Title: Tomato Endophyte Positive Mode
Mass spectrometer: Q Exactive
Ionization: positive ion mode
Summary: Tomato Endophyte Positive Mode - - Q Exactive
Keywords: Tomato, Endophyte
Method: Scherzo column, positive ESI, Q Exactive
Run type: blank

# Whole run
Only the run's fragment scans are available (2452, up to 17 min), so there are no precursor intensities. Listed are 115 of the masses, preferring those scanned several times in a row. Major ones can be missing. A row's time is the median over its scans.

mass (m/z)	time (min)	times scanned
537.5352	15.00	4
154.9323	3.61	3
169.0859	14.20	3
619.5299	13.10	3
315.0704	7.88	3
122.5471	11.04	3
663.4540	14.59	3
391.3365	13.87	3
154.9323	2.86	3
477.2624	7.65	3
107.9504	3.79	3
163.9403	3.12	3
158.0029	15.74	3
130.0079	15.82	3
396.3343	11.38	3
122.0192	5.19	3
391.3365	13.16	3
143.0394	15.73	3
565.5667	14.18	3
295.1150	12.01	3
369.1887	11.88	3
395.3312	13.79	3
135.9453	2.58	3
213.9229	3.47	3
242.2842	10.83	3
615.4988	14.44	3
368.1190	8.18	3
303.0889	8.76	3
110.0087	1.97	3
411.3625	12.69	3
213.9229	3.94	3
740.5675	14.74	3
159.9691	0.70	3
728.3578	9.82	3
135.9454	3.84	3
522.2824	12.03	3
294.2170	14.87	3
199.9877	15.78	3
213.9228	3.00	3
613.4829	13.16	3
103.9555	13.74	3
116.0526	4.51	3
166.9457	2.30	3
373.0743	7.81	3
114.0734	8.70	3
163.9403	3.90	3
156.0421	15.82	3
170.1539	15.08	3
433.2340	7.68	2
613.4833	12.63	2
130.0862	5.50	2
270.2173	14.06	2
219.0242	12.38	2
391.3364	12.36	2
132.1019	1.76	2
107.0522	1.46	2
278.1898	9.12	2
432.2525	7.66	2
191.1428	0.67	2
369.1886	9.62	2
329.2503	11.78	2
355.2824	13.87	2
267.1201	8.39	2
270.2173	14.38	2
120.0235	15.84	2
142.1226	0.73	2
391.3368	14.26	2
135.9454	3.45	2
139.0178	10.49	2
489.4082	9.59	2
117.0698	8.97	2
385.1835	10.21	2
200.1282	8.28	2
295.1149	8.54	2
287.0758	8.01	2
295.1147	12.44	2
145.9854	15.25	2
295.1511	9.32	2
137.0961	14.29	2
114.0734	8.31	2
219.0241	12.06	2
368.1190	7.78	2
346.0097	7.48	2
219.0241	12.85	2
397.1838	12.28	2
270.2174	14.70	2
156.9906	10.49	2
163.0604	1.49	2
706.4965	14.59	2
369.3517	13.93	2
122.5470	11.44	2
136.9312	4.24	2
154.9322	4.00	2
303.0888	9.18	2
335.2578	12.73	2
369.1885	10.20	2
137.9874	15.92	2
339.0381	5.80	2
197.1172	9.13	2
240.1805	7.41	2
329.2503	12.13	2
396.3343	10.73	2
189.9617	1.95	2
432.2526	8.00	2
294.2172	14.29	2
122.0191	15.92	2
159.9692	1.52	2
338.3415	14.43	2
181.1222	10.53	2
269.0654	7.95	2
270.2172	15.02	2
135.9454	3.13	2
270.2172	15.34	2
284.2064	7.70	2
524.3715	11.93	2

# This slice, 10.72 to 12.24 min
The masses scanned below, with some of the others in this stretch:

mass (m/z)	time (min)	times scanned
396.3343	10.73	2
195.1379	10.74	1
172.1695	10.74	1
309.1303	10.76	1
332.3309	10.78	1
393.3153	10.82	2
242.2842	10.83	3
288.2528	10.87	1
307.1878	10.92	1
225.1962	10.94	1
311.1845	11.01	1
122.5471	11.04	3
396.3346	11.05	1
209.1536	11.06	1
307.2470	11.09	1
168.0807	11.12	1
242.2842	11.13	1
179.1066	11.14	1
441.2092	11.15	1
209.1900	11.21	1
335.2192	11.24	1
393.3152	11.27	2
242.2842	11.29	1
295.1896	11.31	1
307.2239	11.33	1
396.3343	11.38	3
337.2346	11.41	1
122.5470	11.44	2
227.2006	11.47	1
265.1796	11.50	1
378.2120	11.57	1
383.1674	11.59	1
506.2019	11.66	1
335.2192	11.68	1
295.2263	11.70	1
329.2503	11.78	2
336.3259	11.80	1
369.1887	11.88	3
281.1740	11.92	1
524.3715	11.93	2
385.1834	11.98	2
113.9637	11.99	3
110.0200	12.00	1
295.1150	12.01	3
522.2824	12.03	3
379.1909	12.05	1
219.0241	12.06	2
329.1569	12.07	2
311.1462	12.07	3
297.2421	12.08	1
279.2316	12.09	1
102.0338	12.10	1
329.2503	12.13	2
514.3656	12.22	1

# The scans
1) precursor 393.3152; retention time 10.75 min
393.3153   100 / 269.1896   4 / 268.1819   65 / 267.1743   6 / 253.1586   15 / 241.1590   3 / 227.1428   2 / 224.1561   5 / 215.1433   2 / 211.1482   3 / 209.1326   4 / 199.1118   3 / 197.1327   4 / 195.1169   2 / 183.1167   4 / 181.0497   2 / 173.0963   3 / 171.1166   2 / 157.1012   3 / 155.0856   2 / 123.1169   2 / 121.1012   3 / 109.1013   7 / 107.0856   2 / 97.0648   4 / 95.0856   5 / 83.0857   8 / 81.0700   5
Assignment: The ion is C28H41O+.
Annotated peaks:
81.0700 = C6H9+
83.0857 = C6H11+
95.0856 = C7H11+
97.0648 = C6H9O+
109.1013 = C8H13+
157.1012 = C12H13+
173.0963 = C12H13O+
183.1167 = C14H15+
197.1327 = C15H17+
199.1118 = C14H15O+
209.1326 = C16H17+
211.1482 = C16H19+
241.1590 = C17H21O+
253.1586 = C18H21O+
267.1743 = C19H23O+
268.1819 = C19H24O+•
269.1896 = C19H25O+
393.3153 = C28H41O+ precursor

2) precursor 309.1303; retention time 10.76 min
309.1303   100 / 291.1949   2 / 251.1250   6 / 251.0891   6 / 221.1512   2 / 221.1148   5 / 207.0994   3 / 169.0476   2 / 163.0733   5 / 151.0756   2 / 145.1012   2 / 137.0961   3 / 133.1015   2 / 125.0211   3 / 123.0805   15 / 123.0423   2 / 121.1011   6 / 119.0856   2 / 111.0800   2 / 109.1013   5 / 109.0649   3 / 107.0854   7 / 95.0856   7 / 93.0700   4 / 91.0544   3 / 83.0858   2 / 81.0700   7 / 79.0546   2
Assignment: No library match. Ranked ion formulas (unconfirmed): C12H25N2O3S2+, score 0.22. Mass differences fit C6H10O4 to 163.0733. Small ions: 151.0756 C9H11O2+, 145.1012 C11H13+, 137.0961 C9H13O+, 133.1015 C10H13+, 123.0805 C8H11O+, 121.1011 C9H13+, 119.0856 C9H11+, 111.0800 C7H11O+, 109.1013 C8H13+, 109.0649 C7H9O+, 107.0854 C8H11+, 95.0856 C7H11+, 93.0700 C7H9+, 91.0544 C7H7+, 83.0858 C6H11+, 81.0700 C6H9+, 79.0546 C6H7+.

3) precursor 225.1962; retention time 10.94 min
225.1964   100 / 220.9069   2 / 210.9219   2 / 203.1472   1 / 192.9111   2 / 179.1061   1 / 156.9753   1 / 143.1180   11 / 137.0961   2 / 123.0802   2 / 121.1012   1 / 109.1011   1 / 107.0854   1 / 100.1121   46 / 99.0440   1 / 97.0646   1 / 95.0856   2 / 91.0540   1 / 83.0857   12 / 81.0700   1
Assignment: Dicyclohexylurea, O=C(NC1CCCCC1)NC1CCCCC1; C13H24N2O, [M+H]+. No standard was run. Class: Organic carbonic acids and derivatives.
Annotated peaks:
83.0857 = C6H11+
100.1121 = C6H14N+
123.0802 = C8H11O+
137.0961 = C9H13O+ (loss of C4H12N2)
143.1180 = C7H15N2O+ (loss of C6H10)
225.1964 = C13H25N2O+ precursor
Structure candidates for C13H24N2O [M+H]+, most likely first:
Dicyclohexylurea, O=C(NC1CCCCC1)NC1CCCCC1: 0.94
something else: 0.06

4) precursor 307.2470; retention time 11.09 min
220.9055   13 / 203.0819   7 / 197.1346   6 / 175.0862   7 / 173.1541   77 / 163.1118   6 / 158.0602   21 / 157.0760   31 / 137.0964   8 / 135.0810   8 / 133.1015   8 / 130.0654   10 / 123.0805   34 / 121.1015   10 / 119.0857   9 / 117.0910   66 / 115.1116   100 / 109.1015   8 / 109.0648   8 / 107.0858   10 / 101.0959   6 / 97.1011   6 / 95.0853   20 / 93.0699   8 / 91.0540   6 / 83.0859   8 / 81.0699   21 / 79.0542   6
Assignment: Ion C16H35O5+, likely [M+H]+ of C16H34O5; structure open. Class: Organooxygen compounds.
Annotated peaks:
79.0542 = C6H7+
81.0699 = C6H9+
83.0859 = C6H11+
91.0540 = C7H7+
93.0699 = C7H9+
95.0853 = C7H11+
97.1011 = C7H13+
101.0959 = C6H13O+
107.0858 = C8H11+
109.0648 = C7H9O+
109.1015 = C8H13+
115.1116 = C7H15O+
117.0910 = C6H13O2+
119.0857 = C9H11+
121.1015 = C9H13+
123.0805 = C8H11O+
133.1015 = C10H13+
135.0810 = C9H11O+
137.0964 = C9H13O+
163.1118 = C11H15O+
173.1541 = C10H21O2+

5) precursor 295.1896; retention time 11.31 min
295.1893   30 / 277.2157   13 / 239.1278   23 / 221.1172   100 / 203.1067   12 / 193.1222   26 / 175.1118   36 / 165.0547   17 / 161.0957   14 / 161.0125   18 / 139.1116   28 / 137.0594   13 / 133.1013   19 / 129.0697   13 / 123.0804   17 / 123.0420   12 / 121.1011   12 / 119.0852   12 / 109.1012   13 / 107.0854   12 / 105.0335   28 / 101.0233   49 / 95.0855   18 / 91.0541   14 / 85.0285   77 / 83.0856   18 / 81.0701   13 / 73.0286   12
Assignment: Ion C17H27O4+, likely [M+H]+ of C17H26O4; structure open.
Annotated peaks:
73.0286 = C3H5O2+
81.0701 = C6H9+
83.0856 = C6H11+
85.0285 = C4H5O2+
91.0541 = C7H7+
95.0855 = C7H11+
101.0233 = C4H5O3+
105.0335 = C7H5O+
107.0854 = C8H11+
109.1012 = C8H13+
119.0852 = C9H11+
121.1011 = C9H13+
123.0804 = C8H11O+
129.0697 = C10H9+
133.1013 = C10H13+
137.0594 = C8H9O2+
139.1116 = C9H15O+
161.0957 = C11H13O+
165.0547 = C9H9O3+
175.1118 = C12H15O+
193.1222 = C12H17O2+
221.1172 = C13H17O3+ (loss of C4H10O)
239.1278 = C13H19O4+ (loss of C4H8)
295.1893 = C17H27O4+ precursor

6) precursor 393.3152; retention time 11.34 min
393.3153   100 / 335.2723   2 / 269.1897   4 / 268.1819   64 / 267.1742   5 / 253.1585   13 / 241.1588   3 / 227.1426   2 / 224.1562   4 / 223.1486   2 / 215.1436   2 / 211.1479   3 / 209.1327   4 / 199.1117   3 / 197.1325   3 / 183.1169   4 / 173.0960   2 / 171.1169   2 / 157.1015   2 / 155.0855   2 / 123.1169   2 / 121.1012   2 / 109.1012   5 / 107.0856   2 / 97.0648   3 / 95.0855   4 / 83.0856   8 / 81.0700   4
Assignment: The ion is C28H41O+.
Annotated peaks:
81.0700 = C6H9+
83.0856 = C6H11+
95.0855 = C7H11+
97.0648 = C6H9O+
109.1012 = C8H13+
183.1169 = C14H15+
197.1325 = C15H17+
199.1117 = C14H15O+
209.1327 = C16H17+
211.1479 = C16H19+
241.1588 = C17H21O+
253.1585 = C18H21O+
267.1742 = C19H23O+
268.1819 = C19H24O+•
269.1897 = C19H25O+
393.3153 = C28H41O+ precursor

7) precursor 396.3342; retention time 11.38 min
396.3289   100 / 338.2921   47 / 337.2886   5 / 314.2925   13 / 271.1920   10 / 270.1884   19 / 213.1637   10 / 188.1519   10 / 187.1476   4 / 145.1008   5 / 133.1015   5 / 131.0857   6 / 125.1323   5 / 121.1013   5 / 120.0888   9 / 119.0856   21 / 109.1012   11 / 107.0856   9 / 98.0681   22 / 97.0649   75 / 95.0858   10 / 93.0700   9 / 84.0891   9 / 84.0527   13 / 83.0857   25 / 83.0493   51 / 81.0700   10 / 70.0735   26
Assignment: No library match. Formula: undetermined. Small ions: 145.1008 C11H13+, 133.1015 C10H13+, 131.0857 C10H11+, 125.1323 C9H17+, 121.1013 C9H13+, 119.0856 C9H11+, 109.1012 C8H13+, 107.0856 C8H11+, 97.0649 C6H9O+, 95.0858 C7H11+, 93.0700 C7H9+, 83.0857 C6H11+, 83.0493 C5H7O+, 81.0700 C6H9+.

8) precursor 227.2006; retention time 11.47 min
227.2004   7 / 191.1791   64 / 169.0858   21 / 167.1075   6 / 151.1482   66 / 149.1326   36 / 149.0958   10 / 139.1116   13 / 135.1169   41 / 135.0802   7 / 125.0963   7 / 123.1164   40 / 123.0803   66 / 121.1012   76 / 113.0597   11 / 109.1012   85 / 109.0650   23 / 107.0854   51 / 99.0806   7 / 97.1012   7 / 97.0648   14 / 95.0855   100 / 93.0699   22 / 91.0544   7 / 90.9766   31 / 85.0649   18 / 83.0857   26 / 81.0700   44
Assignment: The ion is C14H27O2+.
Annotated peaks:
81.0700 = C6H9+
83.0857 = C6H11+
85.0649 = C5H9O+
91.0544 = C7H7+
93.0699 = C7H9+
95.0855 = C7H11+
97.0648 = C6H9O+
97.1012 = C7H13+
99.0806 = C6H11O+
107.0854 = C8H11+
109.0650 = C7H9O+
109.1012 = C8H13+
113.0597 = C6H9O2+
121.1012 = C9H13+
123.0803 = C8H11O+
123.1164 = C9H15+
125.0963 = C8H13O+
139.1116 = C9H15O+ (loss of C5H12O)
149.1326 = C11H17+
151.1482 = C11H19+ (loss of C3H8O2)
191.1791 = C14H23+ (loss of 2 H2O)
227.2004 = C14H27O2+ precursor

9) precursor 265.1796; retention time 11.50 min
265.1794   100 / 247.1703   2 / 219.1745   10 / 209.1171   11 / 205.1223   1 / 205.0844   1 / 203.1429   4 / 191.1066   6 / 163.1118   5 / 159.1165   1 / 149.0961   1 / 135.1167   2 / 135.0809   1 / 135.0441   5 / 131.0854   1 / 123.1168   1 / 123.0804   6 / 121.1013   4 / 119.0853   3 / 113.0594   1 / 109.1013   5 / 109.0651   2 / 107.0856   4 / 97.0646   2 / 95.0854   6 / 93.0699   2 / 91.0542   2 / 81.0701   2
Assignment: Ion C16H25O3+, likely [M+H]+ of C16H24O3; structure open.
Annotated peaks:
81.0701 = C6H9+
91.0542 = C7H7+
93.0699 = C7H9+
95.0854 = C7H11+
97.0646 = C6H9O+
107.0856 = C8H11+
109.0651 = C7H9O+
109.1013 = C8H13+
113.0594 = C6H9O2+
119.0853 = C9H11+
121.1013 = C9H13+
123.0804 = C8H11O+
123.1168 = C9H15+
131.0854 = C10H11+
135.0441 = C8H7O2+
135.0809 = C9H11O+
135.1167 = C10H15+
149.0961 = C10H13O+
159.1165 = C12H15+
163.1118 = C11H15O+
191.1066 = C12H15O2+ (loss of C4H10O)
203.1429 = C14H19O+ (loss of C2H6O2)
205.1223 = C13H17O2+ (loss of C3H8O)
209.1171 = C12H17O3+ (loss of C4H8)
219.1745 = C15H23O+ (loss of CH2O2)
247.1703 = C16H23O2+ (loss of H2O)
265.1794 = C16H25O3+ precursor

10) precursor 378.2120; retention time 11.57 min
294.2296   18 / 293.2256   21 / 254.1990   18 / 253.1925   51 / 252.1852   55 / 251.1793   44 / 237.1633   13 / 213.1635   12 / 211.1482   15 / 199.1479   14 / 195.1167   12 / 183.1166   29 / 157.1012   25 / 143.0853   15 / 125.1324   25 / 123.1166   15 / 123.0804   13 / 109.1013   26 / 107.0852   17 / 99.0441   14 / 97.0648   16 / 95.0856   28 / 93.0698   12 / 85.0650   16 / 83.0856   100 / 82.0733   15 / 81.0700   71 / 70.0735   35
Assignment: Tentative composition C17H32NO8+. Another ion of the same compound would help confirm this.
Annotated peaks:
81.0700 = C6H9+
83.0856 = C6H11+
85.0650 = C5H9O+
93.0698 = C7H9+
95.0856 = C7H11+
97.0648 = C6H9O+
99.0441 = C5H7O2+
107.0852 = C8H11+
109.1013 = C8H13+
123.0804 = C8H11O+
123.1166 = C9H15+
125.1324 = C9H17+
143.0853 = C11H11+
157.1012 = C12H13+
183.1166 = C14H15+
195.1167 = C15H15+
199.1479 = C15H19+
211.1482 = C16H19+
213.1635 = C16H21+

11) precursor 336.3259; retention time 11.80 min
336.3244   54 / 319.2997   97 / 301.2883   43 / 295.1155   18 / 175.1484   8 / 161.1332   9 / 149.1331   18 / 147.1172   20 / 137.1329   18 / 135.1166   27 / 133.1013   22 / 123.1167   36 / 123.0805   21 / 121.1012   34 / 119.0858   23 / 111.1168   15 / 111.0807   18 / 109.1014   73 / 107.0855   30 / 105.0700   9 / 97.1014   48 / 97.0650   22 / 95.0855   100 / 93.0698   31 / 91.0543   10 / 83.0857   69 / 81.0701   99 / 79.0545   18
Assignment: The ion is C22H42NO+.
Annotated peaks:
79.0545 = C6H7+
81.0701 = C6H9+
83.0857 = C6H11+
91.0543 = C7H7+
93.0698 = C7H9+
95.0855 = C7H11+
97.0650 = C6H9O+
97.1014 = C7H13+
105.0700 = C8H9+
107.0855 = C8H11+
109.1014 = C8H13+
111.0807 = C7H11O+
111.1168 = C8H15+
119.0858 = C9H11+
121.1012 = C9H13+
123.0805 = C8H11O+
123.1167 = C9H15+
133.1013 = C10H13+
135.1166 = C10H15+
137.1329 = C10H17+
147.1172 = C11H15+
149.1331 = C11H17+
161.1332 = C12H17+
175.1484 = C13H19+
301.2883 = C22H37+ (loss of H2O + NH3)
319.2997 = C22H39O+ (loss of NH3)
336.3244 = C22H42NO+ precursor

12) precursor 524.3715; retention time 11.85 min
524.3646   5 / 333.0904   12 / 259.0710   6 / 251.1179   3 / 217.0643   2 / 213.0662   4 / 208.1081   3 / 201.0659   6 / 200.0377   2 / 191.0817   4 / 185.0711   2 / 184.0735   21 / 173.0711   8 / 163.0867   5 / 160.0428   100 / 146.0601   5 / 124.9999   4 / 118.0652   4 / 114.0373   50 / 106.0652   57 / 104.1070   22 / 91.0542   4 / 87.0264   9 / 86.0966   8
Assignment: The ion is C26H55NO7P+.
Annotated peaks:
86.0966 = C5H12N+
104.1070 = C5H14NO+
106.0652 = C7H8N+
118.0652 = C8H8N+
146.0601 = C9H8NO+
184.0735 = C5H15NO4P+

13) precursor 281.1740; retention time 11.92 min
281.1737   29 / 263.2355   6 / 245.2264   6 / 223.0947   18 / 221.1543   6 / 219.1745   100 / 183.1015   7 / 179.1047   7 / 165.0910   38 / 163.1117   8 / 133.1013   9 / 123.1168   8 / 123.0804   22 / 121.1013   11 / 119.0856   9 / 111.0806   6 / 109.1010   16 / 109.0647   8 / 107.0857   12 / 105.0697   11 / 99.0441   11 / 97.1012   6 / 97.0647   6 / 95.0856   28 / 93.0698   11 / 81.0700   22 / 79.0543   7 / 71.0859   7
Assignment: Tentative composition C16H25O4+.
Annotated peaks:
71.0859 = C5H11+
79.0543 = C6H7+
81.0700 = C6H9+
93.0698 = C7H9+
95.0856 = C7H11+
97.0647 = C6H9O+
97.1012 = C7H13+
99.0441 = C5H7O2+
105.0697 = C8H9+
107.0857 = C8H11+
109.0647 = C7H9O+
109.1010 = C8H13+
111.0806 = C7H11O+
119.0856 = C9H11+
121.1013 = C9H13+
123.0804 = C8H11O+
123.1168 = C9H15+
133.1013 = C10H13+
163.1117 = C11H15O+
165.0910 = C10H13O2+
183.1015 = C10H15O3+ (loss of C6H10O)
219.1745 = C15H23O+ (loss of CH2O3)
221.1543 = C14H21O2+ (loss of C2H4O2)
281.1737 = C16H25O4+ precursor

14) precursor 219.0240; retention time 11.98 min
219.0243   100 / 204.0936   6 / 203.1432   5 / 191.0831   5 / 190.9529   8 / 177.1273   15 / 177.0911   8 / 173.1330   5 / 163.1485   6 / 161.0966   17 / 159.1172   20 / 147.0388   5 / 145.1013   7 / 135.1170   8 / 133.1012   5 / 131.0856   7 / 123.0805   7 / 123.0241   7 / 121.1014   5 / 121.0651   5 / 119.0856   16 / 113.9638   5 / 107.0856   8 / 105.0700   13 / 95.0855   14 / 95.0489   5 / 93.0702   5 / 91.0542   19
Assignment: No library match. Formula: undetermined.

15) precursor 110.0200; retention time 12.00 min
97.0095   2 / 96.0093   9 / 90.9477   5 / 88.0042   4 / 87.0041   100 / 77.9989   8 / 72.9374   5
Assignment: Likely inorganic or metal-containing ion. A better scan would help confirm this.

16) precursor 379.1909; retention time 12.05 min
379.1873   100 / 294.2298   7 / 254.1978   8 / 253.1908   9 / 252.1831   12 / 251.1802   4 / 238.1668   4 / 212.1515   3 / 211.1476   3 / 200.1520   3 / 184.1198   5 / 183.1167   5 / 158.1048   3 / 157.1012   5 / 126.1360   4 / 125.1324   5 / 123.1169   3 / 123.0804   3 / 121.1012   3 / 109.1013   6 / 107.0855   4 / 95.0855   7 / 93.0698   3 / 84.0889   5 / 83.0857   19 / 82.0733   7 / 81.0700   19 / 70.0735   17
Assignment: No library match. Formula: undetermined. Small ions: 157.1012 C12H13+, 125.1324 C9H17+, 123.1169 C9H15+, 123.0804 C8H11O+, 121.1012 C9H13+, 109.1013 C8H13+, 107.0855 C8H11+, 95.0855 C7H11+, 93.0698 C7H9+, 83.0857 C6H11+, 81.0700 C6H9+.

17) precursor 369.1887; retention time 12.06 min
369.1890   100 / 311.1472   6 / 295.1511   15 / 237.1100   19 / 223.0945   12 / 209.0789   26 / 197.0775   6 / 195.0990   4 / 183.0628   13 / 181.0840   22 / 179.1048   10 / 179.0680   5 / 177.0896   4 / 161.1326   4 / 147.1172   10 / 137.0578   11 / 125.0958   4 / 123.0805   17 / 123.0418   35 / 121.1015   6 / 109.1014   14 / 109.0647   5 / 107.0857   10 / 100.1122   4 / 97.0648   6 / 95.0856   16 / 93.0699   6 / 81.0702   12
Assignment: Ion C17H30NaO7+, likely [M+Na]+ of C17H30O7; structure open.
Annotated peaks:
81.0702 = C6H9+
93.0699 = C7H9+
95.0856 = C7H11+
97.0648 = C6H9O+
107.0857 = C8H11+
109.0647 = C7H9O+
109.1014 = C8H13+
121.1015 = C9H13+
123.0418 = C5H8NaO2+
123.0805 = C8H11O+
125.0958 = C8H13O+
137.0578 = C6H10NaO2+
147.1172 = C11H15+
161.1326 = C12H17+
177.0896 = C9H14NaO2+
179.0680 = C8H12NaO3+
179.1048 = C9H16NaO2+
181.0840 = C8H14NaO3+
183.0628 = C7H12NaO4+
195.0990 = C9H16NaO3+
197.0775 = C8H14NaO4+
209.0789 = C9H14NaO4+
223.0945 = C10H16NaO4+
237.1100 = C11H18NaO4+
295.1511 = C14H24NaO5+ (loss of C3H6O2)
311.1472 = C14H24NaO6+ (loss of C3H6O)
369.1890 = C17H30NaO7+ precursor

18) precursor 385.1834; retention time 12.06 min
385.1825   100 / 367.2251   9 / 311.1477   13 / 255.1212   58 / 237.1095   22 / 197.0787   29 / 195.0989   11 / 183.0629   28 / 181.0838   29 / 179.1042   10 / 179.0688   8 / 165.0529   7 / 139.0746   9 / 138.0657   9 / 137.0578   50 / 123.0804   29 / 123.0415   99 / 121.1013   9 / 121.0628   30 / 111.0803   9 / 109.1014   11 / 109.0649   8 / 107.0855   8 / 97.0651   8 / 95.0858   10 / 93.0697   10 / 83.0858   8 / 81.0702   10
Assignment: Tentative composition C17H30NaO8+. Another ion of the same compound would help confirm this.
Annotated peaks:
81.0702 = C6H9+
83.0858 = C6H11+
93.0697 = C7H9+
95.0858 = C7H11+
97.0651 = C6H9O+
107.0855 = C8H11+
109.0649 = C7H9O+
109.1014 = C8H13+
111.0803 = C7H11O+
121.0628 = C6H10NaO+
121.1013 = C9H13+
123.0415 = C5H8NaO2+
123.0804 = C8H11O+
137.0578 = C6H10NaO2+
139.0746 = C8H11O2+
165.0529 = C7H10NaO3+
179.0688 = C8H12NaO3+
179.1042 = C9H16NaO2+
181.0838 = C8H14NaO3+
183.0629 = C7H12NaO4+
195.0989 = C9H16NaO3+
197.0787 = C8H14NaO4+
237.1095 = C11H18NaO4+
255.1212 = C11H20NaO5+
311.1477 = C14H24NaO6+ (loss of C3H6O2)
385.1825 = C17H30NaO8+ precursor

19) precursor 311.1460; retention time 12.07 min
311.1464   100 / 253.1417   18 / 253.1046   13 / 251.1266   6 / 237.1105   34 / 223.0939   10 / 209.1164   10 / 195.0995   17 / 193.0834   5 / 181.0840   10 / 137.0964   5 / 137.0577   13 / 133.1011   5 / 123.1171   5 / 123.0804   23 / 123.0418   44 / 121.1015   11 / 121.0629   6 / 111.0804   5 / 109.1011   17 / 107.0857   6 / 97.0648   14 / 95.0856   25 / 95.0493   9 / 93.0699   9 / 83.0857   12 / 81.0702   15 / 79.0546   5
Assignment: Tentative composition C14H24NaO6+. A better scan would help confirm this.
Annotated peaks:
79.0546 = C6H7+
81.0702 = C6H9+
83.0857 = C6H11+
93.0699 = C7H9+
95.0493 = C6H7O+
95.0856 = C7H11+
97.0648 = C6H9O+
107.0857 = C8H11+
109.1011 = C8H13+
111.0804 = C7H11O+
121.0629 = C6H10NaO+
121.1015 = C9H13+
123.0418 = C5H8NaO2+
123.0804 = C8H11O+
123.1171 = C9H15+
133.1011 = C10H13+
137.0577 = C6H10NaO2+
137.0964 = C9H13O+
181.0840 = C8H14NaO3+
193.0834 = C9H14NaO3+
195.0995 = C9H16NaO3+
209.1164 = C12H17O3+
223.0939 = C10H16NaO4+ (loss of C4H8O2)
237.1105 = C11H18NaO4+ (loss of C3H6O2)
253.1046 = C11H18NaO5+ (loss of C3H6O)
253.1417 = C12H22NaO4+ (loss of C2H2O2)
311.1464 = C14H24NaO6+ precursor

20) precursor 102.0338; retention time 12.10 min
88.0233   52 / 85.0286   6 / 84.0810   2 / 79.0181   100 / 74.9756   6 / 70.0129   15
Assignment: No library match. Formula: undetermined.

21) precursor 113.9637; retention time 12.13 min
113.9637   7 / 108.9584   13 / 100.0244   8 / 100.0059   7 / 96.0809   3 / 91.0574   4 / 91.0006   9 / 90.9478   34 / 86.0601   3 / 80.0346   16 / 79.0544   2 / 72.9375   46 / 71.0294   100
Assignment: Reads as iron adduct ion (FeC2H4NO+).

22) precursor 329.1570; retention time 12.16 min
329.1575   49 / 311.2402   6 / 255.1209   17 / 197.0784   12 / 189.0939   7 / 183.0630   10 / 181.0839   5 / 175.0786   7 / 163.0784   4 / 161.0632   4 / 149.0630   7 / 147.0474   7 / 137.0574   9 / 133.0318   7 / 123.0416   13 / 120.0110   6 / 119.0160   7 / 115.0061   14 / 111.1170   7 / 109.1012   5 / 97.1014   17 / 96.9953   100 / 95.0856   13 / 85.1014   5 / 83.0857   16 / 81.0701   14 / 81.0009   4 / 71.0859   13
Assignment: Tentative composition C14H26NaO7+. Another ion of the same compound would help confirm this.
Annotated peaks:
71.0859 = C5H11+
81.0701 = C6H9+
83.0857 = C6H11+
85.1014 = C6H13+
95.0856 = C7H11+
97.1014 = C7H13+
109.1012 = C8H13+
111.1170 = C8H15+
123.0416 = C5H8NaO2+
137.0574 = C6H10NaO2+
181.0839 = C8H14NaO3+
183.0630 = C7H12NaO4+
197.0784 = C8H14NaO4+
255.1209 = C11H20NaO5+ (loss of C3H6O2)
329.1575 = C14H26NaO7+ precursor

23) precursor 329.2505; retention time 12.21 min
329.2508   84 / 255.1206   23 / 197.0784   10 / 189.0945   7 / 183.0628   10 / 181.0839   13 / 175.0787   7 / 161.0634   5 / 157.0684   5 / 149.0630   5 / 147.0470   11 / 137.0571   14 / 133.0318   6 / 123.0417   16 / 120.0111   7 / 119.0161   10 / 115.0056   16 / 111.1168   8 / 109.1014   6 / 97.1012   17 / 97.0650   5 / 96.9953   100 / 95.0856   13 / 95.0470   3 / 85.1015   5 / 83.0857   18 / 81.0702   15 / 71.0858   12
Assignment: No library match. Formula: undetermined. Small ions: 111.1168 C8H15+, 109.1014 C8H13+, 97.1012 C7H13+, 95.0856 C7H11+, 85.1015 C6H13+, 83.0857 C6H11+, 81.0702 C6H9+, 71.0858 C5H11+.

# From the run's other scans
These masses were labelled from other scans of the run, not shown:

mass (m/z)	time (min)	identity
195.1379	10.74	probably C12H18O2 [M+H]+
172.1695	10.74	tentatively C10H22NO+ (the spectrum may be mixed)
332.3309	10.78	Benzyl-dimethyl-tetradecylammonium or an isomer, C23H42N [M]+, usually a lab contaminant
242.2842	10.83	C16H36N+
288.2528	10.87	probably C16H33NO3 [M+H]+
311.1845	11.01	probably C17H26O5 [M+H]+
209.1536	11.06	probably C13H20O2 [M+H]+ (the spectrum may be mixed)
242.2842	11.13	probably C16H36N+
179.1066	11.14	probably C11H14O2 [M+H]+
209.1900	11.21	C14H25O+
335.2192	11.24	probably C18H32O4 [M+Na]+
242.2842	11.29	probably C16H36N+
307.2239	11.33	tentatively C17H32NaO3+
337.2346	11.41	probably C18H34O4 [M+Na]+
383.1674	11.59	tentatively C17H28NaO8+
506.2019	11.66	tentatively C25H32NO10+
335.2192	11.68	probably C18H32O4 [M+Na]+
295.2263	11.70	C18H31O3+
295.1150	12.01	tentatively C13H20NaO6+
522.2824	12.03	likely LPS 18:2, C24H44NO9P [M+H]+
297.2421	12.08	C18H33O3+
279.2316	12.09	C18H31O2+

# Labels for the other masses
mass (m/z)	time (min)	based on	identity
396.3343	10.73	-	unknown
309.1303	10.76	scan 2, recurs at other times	unknown (perhaps background, or a peak's tail)
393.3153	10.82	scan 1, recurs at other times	C28H41O+ (perhaps background, or a peak's tail)
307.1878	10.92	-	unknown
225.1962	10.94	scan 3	Dicyclohexylurea, C13H24N2O [M+H]+, usually a lab contaminant
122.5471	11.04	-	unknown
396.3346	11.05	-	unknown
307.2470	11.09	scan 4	probably C16H34O5 [M+H]+
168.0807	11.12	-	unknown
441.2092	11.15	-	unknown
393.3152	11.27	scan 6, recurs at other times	C28H41O+ (perhaps background, or a peak's tail)
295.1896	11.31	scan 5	probably C17H26O4 [M+H]+
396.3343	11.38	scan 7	unknown
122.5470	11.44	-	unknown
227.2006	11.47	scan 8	C14H27O2+
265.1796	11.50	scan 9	probably C16H24O3 [M+H]+
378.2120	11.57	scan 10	tentatively C17H32NO8+
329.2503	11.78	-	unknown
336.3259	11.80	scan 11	C22H42NO+
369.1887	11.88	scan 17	probably C17H30O7 [M+Na]+
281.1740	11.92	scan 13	tentatively C16H25O4+
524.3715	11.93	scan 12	C26H55NO7P+
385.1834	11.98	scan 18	tentatively C17H30NaO8+
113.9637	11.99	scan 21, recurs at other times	probably an iron adduct ion (perhaps background, or a peak's tail)
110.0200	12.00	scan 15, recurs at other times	probably an inorganic or metal-containing ion (perhaps background, or a peak's tail)
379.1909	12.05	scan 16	unknown
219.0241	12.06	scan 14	unknown
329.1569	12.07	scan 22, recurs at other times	tentatively C14H26NaO7+ (perhaps background, or a peak's tail)
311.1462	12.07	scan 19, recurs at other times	tentatively C14H24NaO6+ (perhaps background, or a peak's tail)
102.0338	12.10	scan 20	unknown
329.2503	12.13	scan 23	unknown
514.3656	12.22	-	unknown